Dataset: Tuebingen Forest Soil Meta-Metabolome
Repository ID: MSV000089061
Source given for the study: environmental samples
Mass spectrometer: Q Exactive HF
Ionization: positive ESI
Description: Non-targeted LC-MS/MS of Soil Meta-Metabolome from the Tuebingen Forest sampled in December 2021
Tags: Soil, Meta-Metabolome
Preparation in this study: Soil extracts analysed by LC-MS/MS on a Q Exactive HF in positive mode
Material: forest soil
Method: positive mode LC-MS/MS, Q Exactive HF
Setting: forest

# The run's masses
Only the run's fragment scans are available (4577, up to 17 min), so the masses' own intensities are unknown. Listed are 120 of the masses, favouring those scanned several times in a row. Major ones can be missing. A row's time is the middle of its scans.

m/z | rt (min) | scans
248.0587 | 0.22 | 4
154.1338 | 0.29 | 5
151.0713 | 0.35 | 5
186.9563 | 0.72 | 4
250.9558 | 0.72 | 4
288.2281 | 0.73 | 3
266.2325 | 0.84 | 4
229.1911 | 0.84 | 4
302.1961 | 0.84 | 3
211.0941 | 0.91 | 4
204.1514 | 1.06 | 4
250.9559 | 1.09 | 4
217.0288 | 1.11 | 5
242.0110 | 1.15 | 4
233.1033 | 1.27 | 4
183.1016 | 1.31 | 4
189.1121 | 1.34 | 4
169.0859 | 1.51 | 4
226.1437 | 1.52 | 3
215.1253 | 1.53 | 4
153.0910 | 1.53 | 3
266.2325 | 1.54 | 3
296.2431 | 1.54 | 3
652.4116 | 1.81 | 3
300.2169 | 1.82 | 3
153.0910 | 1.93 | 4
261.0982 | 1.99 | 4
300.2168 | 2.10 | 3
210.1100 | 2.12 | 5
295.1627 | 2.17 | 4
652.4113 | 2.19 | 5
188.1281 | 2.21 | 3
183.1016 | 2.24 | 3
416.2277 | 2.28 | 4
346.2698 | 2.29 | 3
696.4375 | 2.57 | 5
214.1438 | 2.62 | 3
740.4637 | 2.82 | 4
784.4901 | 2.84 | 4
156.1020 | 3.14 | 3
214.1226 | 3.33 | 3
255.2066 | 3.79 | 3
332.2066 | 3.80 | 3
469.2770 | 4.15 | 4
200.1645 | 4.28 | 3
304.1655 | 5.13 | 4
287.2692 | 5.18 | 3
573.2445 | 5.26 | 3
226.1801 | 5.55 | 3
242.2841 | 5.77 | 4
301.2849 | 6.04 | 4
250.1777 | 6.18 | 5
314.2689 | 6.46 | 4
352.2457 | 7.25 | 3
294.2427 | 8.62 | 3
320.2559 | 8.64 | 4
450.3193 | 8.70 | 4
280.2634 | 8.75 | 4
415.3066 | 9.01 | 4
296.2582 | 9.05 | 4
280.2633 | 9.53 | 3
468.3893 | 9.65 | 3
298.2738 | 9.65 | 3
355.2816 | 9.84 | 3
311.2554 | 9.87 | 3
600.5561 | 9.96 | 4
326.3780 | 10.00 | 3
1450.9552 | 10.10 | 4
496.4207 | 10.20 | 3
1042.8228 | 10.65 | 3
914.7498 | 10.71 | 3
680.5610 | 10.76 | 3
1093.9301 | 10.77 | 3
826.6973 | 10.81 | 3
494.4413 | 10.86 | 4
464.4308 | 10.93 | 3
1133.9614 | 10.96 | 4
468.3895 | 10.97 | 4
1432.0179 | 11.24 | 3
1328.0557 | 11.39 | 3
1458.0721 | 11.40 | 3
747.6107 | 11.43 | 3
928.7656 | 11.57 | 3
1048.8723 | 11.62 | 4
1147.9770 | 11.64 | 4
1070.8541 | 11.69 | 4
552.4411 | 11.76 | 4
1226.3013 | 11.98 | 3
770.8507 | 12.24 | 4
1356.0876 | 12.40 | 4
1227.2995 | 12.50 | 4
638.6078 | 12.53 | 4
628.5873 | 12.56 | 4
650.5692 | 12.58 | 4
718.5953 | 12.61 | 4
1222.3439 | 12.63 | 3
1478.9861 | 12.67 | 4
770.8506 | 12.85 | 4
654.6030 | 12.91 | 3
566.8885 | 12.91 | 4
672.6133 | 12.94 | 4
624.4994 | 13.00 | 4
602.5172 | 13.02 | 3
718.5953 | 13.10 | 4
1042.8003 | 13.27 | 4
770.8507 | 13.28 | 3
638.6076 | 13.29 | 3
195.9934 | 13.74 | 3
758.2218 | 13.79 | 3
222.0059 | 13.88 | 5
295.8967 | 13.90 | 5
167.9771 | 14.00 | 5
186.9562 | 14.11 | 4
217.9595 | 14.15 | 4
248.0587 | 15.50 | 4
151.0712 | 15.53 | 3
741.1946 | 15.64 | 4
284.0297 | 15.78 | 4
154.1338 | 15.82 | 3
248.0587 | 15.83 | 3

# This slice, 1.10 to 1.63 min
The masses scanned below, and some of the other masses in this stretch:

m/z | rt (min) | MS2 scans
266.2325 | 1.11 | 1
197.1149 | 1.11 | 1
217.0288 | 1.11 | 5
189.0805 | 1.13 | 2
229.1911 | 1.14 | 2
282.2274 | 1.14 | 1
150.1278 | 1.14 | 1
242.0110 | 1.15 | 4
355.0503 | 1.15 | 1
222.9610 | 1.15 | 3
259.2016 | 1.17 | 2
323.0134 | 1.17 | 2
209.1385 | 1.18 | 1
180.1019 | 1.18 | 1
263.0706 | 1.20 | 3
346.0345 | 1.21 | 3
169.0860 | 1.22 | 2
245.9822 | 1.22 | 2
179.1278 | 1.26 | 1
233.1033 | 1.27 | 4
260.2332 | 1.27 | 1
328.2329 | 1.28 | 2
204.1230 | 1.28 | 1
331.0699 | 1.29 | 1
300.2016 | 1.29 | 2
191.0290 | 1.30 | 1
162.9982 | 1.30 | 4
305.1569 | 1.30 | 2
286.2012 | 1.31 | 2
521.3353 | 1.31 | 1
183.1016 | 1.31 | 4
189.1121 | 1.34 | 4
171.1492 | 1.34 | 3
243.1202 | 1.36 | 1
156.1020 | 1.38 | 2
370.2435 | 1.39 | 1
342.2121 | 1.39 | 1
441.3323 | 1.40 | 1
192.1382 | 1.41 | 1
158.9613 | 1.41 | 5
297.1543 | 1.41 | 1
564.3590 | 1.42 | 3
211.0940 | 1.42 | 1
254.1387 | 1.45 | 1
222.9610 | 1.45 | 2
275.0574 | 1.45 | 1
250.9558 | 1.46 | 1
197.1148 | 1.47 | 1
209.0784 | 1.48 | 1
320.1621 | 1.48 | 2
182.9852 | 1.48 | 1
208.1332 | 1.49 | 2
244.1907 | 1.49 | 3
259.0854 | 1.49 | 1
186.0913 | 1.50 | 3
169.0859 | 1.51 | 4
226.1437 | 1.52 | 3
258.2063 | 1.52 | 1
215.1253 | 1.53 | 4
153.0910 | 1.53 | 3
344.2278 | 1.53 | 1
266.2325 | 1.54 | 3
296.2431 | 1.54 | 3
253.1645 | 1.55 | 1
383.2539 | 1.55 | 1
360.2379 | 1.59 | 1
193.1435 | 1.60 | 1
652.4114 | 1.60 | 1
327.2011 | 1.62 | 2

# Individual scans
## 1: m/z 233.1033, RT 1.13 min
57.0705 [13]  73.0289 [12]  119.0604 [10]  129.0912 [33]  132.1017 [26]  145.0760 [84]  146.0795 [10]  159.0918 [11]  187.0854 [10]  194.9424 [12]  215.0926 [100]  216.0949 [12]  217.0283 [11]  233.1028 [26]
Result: C11H13N4O2+; most likely C11H12N4O2 as [M+H]+. No structure assigned.
Annotated peaks:
- m/z 233.1028 precursor
- m/z 215.0926 C11H11N4O+ loss of H2O
- m/z 159.0918 C10H11N2+ loss of CH2N2O2
- m/z 145.0760 C9H9N2+ loss of C2H4N2O2
- m/z 119.0604 C7H7N2+
- m/z 73.0289 C3H5O2+
- m/z 57.0705 C4H9+

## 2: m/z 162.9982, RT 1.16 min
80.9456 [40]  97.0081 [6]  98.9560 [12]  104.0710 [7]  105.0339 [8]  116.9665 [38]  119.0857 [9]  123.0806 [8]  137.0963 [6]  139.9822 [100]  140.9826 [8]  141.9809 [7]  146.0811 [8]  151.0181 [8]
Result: Reads as inorganic or metal-containing ion.

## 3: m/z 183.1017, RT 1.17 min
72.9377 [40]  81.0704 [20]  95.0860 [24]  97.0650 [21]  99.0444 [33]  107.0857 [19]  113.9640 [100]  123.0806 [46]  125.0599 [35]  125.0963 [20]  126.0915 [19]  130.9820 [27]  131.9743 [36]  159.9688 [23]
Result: Ion formula probably C10H15O3+.

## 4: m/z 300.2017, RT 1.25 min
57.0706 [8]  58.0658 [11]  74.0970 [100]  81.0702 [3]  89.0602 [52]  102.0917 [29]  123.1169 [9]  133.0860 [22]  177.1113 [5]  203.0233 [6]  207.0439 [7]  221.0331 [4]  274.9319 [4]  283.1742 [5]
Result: Ion formula C12H30NO7+; adduct and structure open. Likely class: Organooxygen compounds.
Annotated peaks:
- m/z 133.0860 C6H13O3+
- m/z 123.1169 C9H15+
- m/z 89.0602 C4H9O2+
- m/z 57.0706 C4H9+

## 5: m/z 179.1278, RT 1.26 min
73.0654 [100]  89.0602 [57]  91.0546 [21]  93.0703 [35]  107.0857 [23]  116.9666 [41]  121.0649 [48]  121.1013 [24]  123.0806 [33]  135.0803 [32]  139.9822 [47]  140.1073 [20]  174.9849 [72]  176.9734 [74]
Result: Ion formula probably C8H19O4+.

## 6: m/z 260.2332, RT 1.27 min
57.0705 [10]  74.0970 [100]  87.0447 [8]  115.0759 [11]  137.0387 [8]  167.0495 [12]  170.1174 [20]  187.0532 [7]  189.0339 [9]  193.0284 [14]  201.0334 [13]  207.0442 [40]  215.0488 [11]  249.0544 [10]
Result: Fragments with one fitting formula: 115.0759 C6H11O2+, 87.0447 C4H7O2+, 74.0970 C4H12N+, 57.0705 C4H9+.

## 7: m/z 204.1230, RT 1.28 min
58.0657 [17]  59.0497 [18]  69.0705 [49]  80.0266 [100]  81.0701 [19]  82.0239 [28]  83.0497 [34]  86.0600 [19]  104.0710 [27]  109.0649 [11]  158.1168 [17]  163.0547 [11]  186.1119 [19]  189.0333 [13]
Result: Ion formula C9H18NO4+; adduct and structure open.
Annotated peaks:
- m/z 109.0649 C7H9O+
- m/z 104.0710 C4H10NO2+
- m/z 86.0600 C4H8NO+
- m/z 83.0497 C5H7O+
- m/z 81.0701 C6H9+
- m/z 80.0266 C5H4O+•
- m/z 69.0705 C5H9+
- m/z 59.0497 C3H7O+
- m/z 58.0657 C3H8N+

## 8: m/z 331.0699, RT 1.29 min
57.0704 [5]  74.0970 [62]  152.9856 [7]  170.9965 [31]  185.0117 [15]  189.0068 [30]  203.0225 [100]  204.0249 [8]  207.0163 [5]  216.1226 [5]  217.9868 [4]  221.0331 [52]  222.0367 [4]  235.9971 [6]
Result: Neutral losses: C6H10O4 to 185.0117. Fragments with one fitting formula: 74.0970 C4H12N+, 57.0704 C4H9+.

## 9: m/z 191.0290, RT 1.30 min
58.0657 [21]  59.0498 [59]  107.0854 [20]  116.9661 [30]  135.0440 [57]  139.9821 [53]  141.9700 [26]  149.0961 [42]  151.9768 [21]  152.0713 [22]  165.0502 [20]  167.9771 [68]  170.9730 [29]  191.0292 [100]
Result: Not annotated.

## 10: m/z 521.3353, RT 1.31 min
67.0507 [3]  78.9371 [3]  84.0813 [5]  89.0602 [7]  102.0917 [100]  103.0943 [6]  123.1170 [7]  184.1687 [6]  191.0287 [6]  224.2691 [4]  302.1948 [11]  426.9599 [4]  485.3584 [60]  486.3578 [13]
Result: Fragments with one fitting formula: 123.1170 C9H15+, 102.0917 C5H12NO+, 89.0602 C4H9O2+.

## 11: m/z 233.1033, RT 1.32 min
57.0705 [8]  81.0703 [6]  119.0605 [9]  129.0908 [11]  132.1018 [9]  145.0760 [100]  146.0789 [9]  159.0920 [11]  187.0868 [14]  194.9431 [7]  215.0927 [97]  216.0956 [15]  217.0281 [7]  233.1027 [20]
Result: C11H13N4O2+; most likely C11H12N4O2 as [M+H]+. No structure assigned.
Annotated peaks:
- m/z 233.1027 precursor
- m/z 215.0927 C11H11N4O+ loss of H2O
- m/z 159.0920 C10H11N2+ loss of CH2N2O2
- m/z 145.0760 C9H9N2+ loss of C2H4N2O2
- m/z 119.0605 C7H7N2+
- m/z 81.0703 C6H9+
- m/z 57.0705 C4H9+

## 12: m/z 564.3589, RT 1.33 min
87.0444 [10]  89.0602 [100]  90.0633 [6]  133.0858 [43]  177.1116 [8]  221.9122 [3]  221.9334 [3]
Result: dodecaethylene glycol, OCCOCCOCCOCCOCCOCCOCCOCCOCCOCCOCCOCCO or a close isomer (C24H50O13, [M+NH4]+). Likely class: Organooxygen compounds.
Annotated peaks:
- m/z 133.0858 C6H13O3+
- m/z 89.0602 C4H9O2+
- m/z 87.0444 C4H7O2+
Structure candidates for C24H50O13 [M+NH4]+, most likely first:
- 48% dodecaethylene glycol, OCCOCCOCCOCCOCCOCCOCCOCCOCCOCCOCCOCCO
- 52% something else

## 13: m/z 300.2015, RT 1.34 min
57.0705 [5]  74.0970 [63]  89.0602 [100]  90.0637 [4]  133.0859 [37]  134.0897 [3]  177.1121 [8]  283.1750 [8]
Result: Ion formula C12H30NO7+; adduct and structure open. Likely class: Organooxygen compounds.
Annotated peaks:
- m/z 133.0859 C6H13O3+
- m/z 89.0602 C4H9O2+
- m/z 57.0705 C4H9+

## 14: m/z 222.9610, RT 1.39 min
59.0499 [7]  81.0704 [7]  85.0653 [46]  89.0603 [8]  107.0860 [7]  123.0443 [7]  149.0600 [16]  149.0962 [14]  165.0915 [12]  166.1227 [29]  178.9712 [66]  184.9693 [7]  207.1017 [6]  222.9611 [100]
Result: Reads as inorganic or metal-containing ion. A better scan would help confirm this.

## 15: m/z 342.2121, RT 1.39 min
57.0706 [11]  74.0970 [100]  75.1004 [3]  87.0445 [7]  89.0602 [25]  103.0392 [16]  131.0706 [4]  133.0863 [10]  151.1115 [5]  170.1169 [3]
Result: Ion formula probably C14H32NO8+.
Annotated peaks:
- m/z 151.1115 C10H15O+
- m/z 133.0863 C6H13O3+
- m/z 131.0706 C6H11O3+
- m/z 103.0392 C4H7O3+
- m/z 89.0602 C4H9O2+
- m/z 87.0445 C4H7O2+
- m/z 57.0706 C4H9+

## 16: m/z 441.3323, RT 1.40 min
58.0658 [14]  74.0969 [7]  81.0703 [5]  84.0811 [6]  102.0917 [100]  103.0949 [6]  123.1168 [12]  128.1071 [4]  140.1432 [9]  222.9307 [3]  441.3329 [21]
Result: C24H45N2O5+; most likely C24H44N2O5 as [M+H]+. No structure assigned. Likely class: Piperidines.
Annotated peaks:
- m/z 441.3329 precursor
- m/z 140.1432 C9H18N+
- m/z 123.1168 C9H15+
- m/z 102.0917 C5H12NO+
- m/z 84.0811 C5H10N+
- m/z 81.0703 C6H9+
- m/z 74.0969 C4H12N+
- m/z 58.0658 C3H8N+
Structure candidates for C24H44N2O5 [M+H]+, most likely first:
- 16% CC1(C)CC(OC(=O)CCC(=O)OC2CC(C)(C)N(CCO)C(C)(C)C2)CC(C)(C)N1 (in silico)
- 84% something else

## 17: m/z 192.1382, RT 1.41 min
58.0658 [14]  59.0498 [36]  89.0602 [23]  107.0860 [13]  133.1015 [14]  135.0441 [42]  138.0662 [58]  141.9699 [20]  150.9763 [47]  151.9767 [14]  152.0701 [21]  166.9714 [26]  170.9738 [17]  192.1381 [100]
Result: Ion formula probably C12H18NO+. Much of the strong signal is not assigned to this ion.

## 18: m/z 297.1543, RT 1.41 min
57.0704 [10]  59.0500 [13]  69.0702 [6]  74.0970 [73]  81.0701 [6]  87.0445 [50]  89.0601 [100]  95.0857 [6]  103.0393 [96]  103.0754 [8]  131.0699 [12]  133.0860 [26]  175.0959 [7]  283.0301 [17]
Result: C12H25O8+; most likely C12H24O8 as [M+H]+. No structure assigned.
Annotated peaks:
- m/z 133.0860 C6H13O3+
- m/z 131.0699 C6H11O3+
- m/z 103.0754 C5H11O2+
- m/z 103.0393 C4H7O3+
- m/z 95.0857 C7H11+
- m/z 89.0601 C4H9O2+
- m/z 87.0445 C4H7O2+
- m/z 81.0701 C6H9+
- m/z 69.0702 C5H9+
- m/z 59.0500 C3H7O+
- m/z 57.0704 C4H9+

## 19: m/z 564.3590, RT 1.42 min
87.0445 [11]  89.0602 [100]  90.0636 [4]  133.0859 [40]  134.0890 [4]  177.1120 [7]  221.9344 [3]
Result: [M+NH4]+ of C24H50O13. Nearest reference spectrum dodecaethylene glycol, OCCOCCOCCOCCOCCOCCOCCOCCOCCOCCOCCOCCO; the fit is partial, so an isomer is as likely. Compound class: Organic oxygen compounds > Organooxygen compounds.
Annotated peaks:
- m/z 177.1120 C8H17O4+
- m/z 133.0859 C6H13O3+
- m/z 89.0602 C4H9O2+
- m/z 87.0445 C4H7O2+

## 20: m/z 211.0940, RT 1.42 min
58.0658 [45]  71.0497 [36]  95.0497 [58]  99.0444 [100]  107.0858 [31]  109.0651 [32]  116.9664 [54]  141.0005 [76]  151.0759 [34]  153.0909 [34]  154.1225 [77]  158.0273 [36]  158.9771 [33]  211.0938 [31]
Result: Fragments with one fitting formula: 99.0444 C5H7O2+, 71.0497 C4H7O+.

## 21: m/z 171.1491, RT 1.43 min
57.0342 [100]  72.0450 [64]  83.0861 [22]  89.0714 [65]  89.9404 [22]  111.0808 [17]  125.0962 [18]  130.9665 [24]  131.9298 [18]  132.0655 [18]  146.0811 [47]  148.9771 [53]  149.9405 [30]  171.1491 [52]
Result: C9H19N2O+; most likely C9H18N2O as [M+H]+. No structure assigned.

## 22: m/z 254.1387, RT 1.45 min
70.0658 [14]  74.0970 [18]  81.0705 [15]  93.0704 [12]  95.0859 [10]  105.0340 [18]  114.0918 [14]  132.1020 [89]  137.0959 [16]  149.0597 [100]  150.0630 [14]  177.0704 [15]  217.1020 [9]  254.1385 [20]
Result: C13H20NO4+; most likely C13H19NO4 as [M+H]+. No structure assigned. Likely class: Benzene and substituted derivatives.
Annotated peaks:
- m/z 254.1385 precursor
- m/z 149.0597 C9H9O2+
- m/z 137.0959 C9H13O+
- m/z 132.1020 C6H14NO2+
- m/z 114.0918 C6H12NO+
- m/z 105.0340 C7H5O+
- m/z 95.0859 C7H11+
- m/z 93.0704 C7H9+
- m/z 81.0705 C6H9+
- m/z 74.0970 C4H12N+
- m/z 70.0658 C4H8N+
Structure candidates for C13H19NO4 [M+H]+, most likely first:
- 10% 2-[bis(2-hydroxyethyl)amino]ethyl benzoate, O=C(OCCN(CCO)CCO)c1ccccc1 (in silico)
- 90% something else

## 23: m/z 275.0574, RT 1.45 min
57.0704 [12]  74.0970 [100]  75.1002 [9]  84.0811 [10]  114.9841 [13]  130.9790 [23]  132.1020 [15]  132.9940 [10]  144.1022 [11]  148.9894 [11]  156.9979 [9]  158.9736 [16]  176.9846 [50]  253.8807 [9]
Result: Fragments with one fitting formula: 74.0970 C4H12N+, 57.0704 C4H9+.

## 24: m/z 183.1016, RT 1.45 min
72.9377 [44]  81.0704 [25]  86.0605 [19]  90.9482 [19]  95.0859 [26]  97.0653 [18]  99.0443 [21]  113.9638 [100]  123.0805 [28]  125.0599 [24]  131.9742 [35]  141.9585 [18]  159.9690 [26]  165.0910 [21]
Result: C10H15O3+; most likely C10H14O3 as [M+H]+. No structure assigned.
Annotated peaks:
- m/z 165.0910 C10H13O2+ loss of H2O
- m/z 125.0599 C7H9O2+ loss of C3H6O
- m/z 123.0805 C8H11O+ loss of C2H4O2
- m/z 99.0443 C5H7O2+ loss of C5H8O
- m/z 97.0653 C6H9O+ loss of C4H6O2
- m/z 95.0859 C7H11+ loss of C3H4O3
- m/z 81.0704 C6H9+

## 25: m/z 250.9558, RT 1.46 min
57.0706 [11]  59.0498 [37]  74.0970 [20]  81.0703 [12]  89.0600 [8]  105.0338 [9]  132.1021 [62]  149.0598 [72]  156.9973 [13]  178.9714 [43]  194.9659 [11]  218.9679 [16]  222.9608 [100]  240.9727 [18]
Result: Reads as inorganic or metal-containing ion. A better scan would help confirm this.

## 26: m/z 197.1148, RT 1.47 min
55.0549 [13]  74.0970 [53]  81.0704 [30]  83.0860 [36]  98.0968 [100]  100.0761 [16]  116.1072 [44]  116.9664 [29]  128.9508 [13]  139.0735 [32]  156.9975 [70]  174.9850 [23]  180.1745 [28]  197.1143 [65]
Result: Fragments with one fitting formula: 116.1072 C6H14NO+, 83.0860 C6H11+, 74.0970 C4H12N+.

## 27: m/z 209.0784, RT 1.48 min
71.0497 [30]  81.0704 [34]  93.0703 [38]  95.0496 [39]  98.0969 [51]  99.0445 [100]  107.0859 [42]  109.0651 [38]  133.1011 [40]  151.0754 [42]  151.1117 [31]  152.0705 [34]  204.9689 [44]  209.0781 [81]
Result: Fragments with one fitting formula: 109.0651 C7H9O+, 107.0859 C8H11+, 99.0445 C5H7O2+, 95.0496 C6H7O+, 93.0703 C7H9+, 81.0704 C6H9+, 71.0497 C4H7O+.

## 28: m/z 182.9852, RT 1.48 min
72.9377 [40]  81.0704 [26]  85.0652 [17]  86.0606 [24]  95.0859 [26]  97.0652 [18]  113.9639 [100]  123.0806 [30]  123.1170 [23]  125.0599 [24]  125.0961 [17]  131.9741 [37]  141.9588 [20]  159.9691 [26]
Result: Reads as iron adduct ion (FeC5H7N2O2+). A better scan would help confirm this.

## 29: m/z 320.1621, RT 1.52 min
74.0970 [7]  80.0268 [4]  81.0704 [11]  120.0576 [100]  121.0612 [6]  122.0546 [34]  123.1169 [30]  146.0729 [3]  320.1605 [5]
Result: Fragments with one fitting formula: 123.1169 C9H15+, 81.0704 C6H9+, 74.0970 C4H12N+.

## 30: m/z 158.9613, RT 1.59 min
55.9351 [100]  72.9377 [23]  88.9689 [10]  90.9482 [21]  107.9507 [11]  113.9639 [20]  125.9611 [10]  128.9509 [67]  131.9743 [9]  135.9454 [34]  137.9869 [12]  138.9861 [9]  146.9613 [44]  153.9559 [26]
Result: Reads as salt cluster ion.

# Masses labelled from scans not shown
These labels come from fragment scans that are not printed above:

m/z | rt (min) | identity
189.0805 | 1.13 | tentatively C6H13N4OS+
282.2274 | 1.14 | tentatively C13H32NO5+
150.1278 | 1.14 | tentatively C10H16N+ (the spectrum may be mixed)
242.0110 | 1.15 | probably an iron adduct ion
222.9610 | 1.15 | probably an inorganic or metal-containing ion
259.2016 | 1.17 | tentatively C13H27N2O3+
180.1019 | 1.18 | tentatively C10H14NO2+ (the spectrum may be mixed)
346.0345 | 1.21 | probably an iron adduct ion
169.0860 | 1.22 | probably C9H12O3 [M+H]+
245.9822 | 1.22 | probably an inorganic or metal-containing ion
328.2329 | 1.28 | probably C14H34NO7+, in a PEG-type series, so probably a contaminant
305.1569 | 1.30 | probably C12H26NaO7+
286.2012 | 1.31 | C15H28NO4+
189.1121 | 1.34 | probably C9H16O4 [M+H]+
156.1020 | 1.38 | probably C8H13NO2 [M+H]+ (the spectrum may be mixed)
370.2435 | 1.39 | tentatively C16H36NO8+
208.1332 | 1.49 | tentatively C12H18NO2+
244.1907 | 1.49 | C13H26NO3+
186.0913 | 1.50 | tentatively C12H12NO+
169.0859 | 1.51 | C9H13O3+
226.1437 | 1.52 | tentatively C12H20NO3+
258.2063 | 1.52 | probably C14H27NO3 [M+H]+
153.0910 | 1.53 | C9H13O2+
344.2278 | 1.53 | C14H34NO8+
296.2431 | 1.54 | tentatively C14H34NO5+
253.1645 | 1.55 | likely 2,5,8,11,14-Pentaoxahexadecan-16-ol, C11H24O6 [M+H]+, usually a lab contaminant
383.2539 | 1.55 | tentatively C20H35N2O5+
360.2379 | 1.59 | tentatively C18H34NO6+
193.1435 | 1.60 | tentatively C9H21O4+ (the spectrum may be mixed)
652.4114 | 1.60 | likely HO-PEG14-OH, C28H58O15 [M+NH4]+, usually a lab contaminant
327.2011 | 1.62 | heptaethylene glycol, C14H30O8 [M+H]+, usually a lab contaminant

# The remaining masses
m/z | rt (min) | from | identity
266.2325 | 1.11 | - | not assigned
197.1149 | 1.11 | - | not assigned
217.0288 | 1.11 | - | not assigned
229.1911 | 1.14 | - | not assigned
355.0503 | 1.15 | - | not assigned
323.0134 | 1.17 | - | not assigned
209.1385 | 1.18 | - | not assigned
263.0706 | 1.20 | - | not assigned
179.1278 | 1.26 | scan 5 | tentatively C8H19O4+
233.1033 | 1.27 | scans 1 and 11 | probably C11H12N4O2 [M+H]+
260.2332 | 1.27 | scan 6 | not assigned
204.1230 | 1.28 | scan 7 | C9H18NO4+
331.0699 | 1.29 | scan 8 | not assigned
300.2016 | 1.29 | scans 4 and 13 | C12H30NO7+
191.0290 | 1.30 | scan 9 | not assigned
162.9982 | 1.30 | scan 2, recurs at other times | probably an inorganic or metal-containing ion (perhaps background, or a peak's tail)
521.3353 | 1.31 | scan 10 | not assigned
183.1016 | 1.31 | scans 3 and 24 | probably C10H14O3 [M+H]+
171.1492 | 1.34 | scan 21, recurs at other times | probably C9H18N2O [M+H]+ (perhaps background, or a peak's tail)
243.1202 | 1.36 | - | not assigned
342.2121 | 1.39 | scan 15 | tentatively C14H32NO8+
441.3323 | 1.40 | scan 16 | probably C24H44N2O5 [M+H]+
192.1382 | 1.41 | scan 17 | tentatively C12H18NO+ (the spectrum may be mixed)
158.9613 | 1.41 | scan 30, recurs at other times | probably a salt cluster ion (perhaps background, or a peak's tail)
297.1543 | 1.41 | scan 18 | probably C12H24O8 [M+H]+
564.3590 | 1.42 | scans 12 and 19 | dodecaethylene glycol or an isomer, C24H50O13 [M+NH4]+, usually a lab contaminant
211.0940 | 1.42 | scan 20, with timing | probably [M+Na]+ of the molecule that gives 189.1121 (C9H16O4)
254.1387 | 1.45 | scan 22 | probably C13H19NO4 [M+H]+
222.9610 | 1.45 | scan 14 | probably an inorganic or metal-containing ion
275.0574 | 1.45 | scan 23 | not assigned
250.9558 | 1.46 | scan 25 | probably an inorganic or metal-containing ion
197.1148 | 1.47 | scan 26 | not assigned
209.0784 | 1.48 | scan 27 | not assigned
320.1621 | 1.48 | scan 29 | not assigned
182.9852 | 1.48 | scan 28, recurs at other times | probably an iron adduct ion (perhaps background, or a peak's tail)
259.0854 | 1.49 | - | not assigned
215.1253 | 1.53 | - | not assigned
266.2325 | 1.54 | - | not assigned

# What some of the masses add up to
- At 1.34 min, 2 masses probably come from one molecule, C9H16O4: 189.1121 [M+H]+ and 211.0940 [M+Na]+.